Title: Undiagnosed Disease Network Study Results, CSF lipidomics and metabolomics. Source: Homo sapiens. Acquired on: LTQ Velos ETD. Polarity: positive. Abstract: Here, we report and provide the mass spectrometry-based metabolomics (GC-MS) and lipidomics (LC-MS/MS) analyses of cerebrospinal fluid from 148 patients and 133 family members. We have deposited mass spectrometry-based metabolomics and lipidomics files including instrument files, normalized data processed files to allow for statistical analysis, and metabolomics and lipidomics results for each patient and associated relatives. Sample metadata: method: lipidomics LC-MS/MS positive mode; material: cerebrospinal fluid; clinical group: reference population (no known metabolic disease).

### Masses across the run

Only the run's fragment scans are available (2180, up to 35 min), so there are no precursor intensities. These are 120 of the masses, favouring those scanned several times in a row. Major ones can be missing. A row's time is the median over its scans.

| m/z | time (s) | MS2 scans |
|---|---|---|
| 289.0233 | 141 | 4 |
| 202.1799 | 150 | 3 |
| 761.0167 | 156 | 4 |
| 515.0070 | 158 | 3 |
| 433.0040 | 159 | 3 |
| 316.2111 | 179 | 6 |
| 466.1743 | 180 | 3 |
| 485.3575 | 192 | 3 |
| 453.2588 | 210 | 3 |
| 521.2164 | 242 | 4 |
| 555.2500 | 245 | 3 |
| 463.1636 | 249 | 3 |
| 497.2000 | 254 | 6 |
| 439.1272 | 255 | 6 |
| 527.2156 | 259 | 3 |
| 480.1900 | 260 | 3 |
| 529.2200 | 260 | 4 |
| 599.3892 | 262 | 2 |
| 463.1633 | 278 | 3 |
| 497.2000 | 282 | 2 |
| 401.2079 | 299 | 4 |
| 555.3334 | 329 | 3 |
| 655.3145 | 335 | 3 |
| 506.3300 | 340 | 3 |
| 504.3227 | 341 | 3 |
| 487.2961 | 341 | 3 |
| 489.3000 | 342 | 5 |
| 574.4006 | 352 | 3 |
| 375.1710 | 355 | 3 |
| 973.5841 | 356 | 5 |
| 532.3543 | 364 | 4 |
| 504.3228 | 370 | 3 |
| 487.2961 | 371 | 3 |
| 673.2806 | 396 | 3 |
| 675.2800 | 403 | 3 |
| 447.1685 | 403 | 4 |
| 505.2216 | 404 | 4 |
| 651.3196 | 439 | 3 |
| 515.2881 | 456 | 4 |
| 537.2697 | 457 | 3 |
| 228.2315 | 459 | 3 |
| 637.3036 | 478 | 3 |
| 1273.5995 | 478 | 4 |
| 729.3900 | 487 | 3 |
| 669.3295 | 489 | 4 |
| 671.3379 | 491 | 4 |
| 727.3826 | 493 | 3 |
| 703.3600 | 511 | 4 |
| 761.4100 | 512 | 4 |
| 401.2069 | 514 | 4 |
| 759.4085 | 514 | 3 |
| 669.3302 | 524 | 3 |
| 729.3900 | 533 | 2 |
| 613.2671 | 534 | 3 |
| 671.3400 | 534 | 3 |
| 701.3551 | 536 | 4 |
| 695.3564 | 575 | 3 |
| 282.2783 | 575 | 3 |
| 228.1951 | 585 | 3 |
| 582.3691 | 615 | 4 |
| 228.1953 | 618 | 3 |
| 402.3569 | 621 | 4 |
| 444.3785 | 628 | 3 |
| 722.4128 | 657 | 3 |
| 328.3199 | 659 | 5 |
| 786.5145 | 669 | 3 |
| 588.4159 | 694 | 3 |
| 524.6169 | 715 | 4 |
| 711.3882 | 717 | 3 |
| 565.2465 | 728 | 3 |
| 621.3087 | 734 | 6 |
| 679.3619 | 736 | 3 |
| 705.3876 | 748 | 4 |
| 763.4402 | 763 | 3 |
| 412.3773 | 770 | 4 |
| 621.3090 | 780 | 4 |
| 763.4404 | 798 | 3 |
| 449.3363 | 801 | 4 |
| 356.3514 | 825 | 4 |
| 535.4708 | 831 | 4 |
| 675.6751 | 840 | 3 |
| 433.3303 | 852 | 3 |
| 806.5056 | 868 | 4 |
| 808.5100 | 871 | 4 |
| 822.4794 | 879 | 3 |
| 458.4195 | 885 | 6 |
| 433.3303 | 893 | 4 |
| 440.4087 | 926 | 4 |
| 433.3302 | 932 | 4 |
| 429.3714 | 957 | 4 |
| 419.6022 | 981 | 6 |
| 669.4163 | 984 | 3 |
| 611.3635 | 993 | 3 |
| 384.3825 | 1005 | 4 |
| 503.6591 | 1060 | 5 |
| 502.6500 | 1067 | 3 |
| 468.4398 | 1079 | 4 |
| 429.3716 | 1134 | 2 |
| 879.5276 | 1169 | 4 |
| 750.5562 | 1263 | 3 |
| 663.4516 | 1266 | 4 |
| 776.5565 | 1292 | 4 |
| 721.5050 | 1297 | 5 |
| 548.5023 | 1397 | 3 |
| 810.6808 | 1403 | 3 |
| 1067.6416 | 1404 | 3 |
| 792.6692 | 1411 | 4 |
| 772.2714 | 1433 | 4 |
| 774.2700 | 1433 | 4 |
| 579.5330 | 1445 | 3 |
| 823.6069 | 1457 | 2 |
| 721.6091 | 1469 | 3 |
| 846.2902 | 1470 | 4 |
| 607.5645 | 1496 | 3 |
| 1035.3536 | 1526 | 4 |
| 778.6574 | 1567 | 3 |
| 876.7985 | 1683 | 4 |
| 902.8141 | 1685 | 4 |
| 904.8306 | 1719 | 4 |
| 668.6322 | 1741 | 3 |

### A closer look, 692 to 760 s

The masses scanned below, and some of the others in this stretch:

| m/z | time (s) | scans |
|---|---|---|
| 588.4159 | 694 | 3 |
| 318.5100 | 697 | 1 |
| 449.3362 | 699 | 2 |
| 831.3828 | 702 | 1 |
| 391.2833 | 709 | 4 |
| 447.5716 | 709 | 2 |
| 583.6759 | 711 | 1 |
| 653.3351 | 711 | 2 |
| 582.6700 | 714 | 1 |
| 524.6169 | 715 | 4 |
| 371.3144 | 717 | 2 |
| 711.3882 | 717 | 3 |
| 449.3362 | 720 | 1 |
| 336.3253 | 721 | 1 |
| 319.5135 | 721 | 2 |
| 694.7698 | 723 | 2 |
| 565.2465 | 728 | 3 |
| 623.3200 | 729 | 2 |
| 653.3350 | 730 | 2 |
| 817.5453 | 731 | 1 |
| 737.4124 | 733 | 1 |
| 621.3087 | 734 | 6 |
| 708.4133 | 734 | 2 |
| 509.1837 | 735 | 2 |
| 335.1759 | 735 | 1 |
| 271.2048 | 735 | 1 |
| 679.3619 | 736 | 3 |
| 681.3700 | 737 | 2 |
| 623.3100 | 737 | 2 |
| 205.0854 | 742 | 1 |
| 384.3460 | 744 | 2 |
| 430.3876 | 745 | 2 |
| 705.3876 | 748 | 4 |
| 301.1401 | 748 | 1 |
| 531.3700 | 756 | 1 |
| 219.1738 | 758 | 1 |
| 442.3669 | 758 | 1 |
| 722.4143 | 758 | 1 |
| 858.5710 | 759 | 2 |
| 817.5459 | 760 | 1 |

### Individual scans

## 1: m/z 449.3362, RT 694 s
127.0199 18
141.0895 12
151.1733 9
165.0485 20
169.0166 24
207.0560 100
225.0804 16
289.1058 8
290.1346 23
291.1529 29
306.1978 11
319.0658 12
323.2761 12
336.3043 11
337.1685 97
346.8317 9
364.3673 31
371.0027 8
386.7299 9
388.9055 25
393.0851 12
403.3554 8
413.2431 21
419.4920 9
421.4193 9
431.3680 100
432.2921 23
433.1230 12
Best ion formula, uncertain: C26H45N2O4+. This scan alone may not settle the call. Much of the strong signal is not assigned to this ion.

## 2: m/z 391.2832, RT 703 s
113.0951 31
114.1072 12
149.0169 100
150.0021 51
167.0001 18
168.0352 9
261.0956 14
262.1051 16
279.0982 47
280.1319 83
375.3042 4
Ion formula C24H39O4+; adduct and structure open. This scan alone may not settle the call. Much of the strong signal is not assigned to this ion.

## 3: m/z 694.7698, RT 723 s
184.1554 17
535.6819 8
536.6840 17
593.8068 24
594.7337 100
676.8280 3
Likely inorganic or metal-containing ion. Confidence 0.65.

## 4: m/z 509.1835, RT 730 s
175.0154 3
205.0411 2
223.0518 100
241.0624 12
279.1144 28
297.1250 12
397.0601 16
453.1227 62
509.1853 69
Likely metal adduct ion. Confidence 0.66.

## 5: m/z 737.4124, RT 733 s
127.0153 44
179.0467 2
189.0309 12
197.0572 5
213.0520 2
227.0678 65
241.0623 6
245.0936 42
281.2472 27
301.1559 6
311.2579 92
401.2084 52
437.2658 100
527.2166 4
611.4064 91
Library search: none. Candidate ion formulas, none certain: C36H67O11P2+, score 0.16.

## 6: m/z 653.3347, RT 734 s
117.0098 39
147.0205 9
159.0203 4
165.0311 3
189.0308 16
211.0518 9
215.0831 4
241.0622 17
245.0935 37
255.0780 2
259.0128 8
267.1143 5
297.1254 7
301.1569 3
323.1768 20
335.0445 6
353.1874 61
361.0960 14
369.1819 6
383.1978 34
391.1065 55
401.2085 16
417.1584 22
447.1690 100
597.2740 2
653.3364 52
Best ion formula, uncertain: C34H55O8P2+. Confidence 0.57.
Assigned peaks:
  653.3364 C34H55O8P2+ (precursor)
  447.1690 C20H33O7P2+
  417.1584 C19H31O6P2+
  391.1065 C16H25O7P2+
  383.1978 C20H32O5P+
  369.1819 C19H30O5P+
  361.0960 C15H23O6P2+
  353.1874 C19H30O4P+
  335.0445 C12H17O7P2+
  323.1768 C18H28O3P+
  297.1254 C15H22O4P+
  267.1143 C14H20O3P+
  259.0128 C6H13O7P2+
  245.0935 C11H18O4P+
  241.0622 C11H14O4P+
  211.0518 C10H12O3P+
  189.0308 C7H10O4P+
  147.0205 C5H8O3P+

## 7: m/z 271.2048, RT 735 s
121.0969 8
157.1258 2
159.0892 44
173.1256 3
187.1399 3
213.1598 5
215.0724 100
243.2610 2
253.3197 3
Ion formula C19H27O+; adduct and structure open. This scan alone may not settle the call. Much of the strong signal is not assigned to this ion.

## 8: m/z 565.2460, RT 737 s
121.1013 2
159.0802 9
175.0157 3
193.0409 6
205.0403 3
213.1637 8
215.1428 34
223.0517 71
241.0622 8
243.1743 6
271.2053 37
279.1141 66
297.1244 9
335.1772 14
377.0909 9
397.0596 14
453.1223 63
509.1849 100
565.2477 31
Best ion formula, uncertain: C29H43O7P2+. Confidence 0.58.
Assigned peaks:
  565.2477 C29H43O7P2+ (precursor)
  509.1849 C25H35O7P2+
  453.1223 C21H27O7P2+
  397.0596 C17H19O7P2+
  377.0909 C15H23O7P2+
  335.1772 C19H28O3P+
  297.1244 C15H22O4P+
  279.1141 C15H20O3P+
  271.2053 C19H27O+
  243.1743 C17H23O+
  241.0622 C11H14O4P+
  223.0517 C11H12O3P+
  215.1428 C15H19O+
  213.1637 C16H21+
  159.0802 C11H11O+

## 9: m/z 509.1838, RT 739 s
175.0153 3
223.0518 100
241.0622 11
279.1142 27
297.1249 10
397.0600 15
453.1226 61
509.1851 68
Likely metal adduct ion. Confidence 0.66.

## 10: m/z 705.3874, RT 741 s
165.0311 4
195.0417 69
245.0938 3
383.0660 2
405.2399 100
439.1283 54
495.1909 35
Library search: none. Candidate ion formulas, none certain: C35H63O10P2+, score 0.28.

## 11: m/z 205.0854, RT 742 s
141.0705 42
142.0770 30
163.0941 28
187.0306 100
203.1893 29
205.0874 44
Best ion formula, uncertain: C12H13O3+. This scan alone may not settle the call.

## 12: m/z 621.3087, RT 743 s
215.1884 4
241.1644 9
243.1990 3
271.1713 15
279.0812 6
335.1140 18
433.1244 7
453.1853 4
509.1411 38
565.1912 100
Ion formula C33H51O7P2+; adduct and structure open. This scan alone may not settle the call. Much of the strong signal is not assigned to this ion.

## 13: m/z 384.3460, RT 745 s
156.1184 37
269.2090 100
Best ion formula, uncertain: C23H46NO3+.

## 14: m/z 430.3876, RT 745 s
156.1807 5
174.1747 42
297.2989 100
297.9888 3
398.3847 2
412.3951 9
Ion formula C25H52NO4+; adduct and structure open. This scan alone may not settle the call.

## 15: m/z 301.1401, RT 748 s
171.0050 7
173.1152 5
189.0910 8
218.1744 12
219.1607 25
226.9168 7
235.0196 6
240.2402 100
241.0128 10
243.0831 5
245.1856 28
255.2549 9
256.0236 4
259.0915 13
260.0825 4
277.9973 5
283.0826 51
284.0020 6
Ion formula C16H22NaO4+; adduct and structure open. This scan alone may not settle the call.

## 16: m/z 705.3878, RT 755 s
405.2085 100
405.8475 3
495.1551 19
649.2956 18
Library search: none. Candidate ion formulas, none certain: C44H53N2O6+, score 0.10.

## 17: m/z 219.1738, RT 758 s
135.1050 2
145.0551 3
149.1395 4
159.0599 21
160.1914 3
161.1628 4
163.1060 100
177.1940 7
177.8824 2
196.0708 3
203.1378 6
Best ion formula, uncertain: C15H23O+. This scan alone may not settle the call. Much of the strong signal is not assigned to this ion.

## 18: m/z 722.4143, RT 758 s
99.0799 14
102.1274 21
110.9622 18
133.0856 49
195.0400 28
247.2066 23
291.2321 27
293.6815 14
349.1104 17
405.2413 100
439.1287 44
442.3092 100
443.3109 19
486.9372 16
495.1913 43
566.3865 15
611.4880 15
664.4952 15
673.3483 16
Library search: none. Candidate ion formulas, none certain: C44H56N3O6+, score 0.19. Low-mass fragments fit 133.0856 C6H13O3+, 102.1274 C6H16N+, 99.0799 C6H11O+. Often a marker: 133.0856 (polyethylene glycol unit); isomers are possible.

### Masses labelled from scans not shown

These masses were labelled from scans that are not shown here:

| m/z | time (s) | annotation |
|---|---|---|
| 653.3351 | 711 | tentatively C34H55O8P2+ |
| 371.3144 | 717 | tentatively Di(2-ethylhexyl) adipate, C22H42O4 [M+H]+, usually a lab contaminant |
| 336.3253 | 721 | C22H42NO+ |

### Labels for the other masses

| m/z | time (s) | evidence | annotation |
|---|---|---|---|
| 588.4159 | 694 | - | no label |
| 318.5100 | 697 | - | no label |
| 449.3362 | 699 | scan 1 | tentatively C26H45N2O4+ (the spectrum may be mixed) |
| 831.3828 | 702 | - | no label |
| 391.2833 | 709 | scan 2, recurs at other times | probably C24H39O4+ (the spectrum may be mixed) (perhaps background, or a peak's tail) |
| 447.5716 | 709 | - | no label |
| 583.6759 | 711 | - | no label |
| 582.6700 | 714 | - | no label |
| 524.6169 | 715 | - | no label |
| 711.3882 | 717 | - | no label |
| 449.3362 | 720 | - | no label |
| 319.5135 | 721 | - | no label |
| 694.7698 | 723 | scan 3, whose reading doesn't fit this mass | no label |
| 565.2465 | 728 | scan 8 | tentatively C29H43O7P2+ |
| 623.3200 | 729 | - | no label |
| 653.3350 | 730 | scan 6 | tentatively C34H55O8P2+ |
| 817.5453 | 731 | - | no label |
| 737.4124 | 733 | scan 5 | no label |
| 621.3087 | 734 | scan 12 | probably C33H51O7P2+ (the spectrum may be mixed) |
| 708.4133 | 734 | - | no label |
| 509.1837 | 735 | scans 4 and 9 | probably a metal adduct ion |
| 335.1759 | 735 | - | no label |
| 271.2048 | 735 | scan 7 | probably C19H27O+ (the spectrum may be mixed) |
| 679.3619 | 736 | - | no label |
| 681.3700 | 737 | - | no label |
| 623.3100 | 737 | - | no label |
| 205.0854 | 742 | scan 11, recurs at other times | tentatively C12H13O3+ (perhaps background, or a peak's tail) |
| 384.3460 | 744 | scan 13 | tentatively C23H46NO3+ |
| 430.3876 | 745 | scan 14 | probably C25H52NO4+ |
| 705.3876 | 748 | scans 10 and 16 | no label |
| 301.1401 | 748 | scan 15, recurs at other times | probably C16H22NaO4+ (perhaps background, or a peak's tail) |
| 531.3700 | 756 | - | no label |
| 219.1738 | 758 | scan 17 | tentatively C15H23O+ (the spectrum may be mixed) |
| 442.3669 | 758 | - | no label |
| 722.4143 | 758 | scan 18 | no label |
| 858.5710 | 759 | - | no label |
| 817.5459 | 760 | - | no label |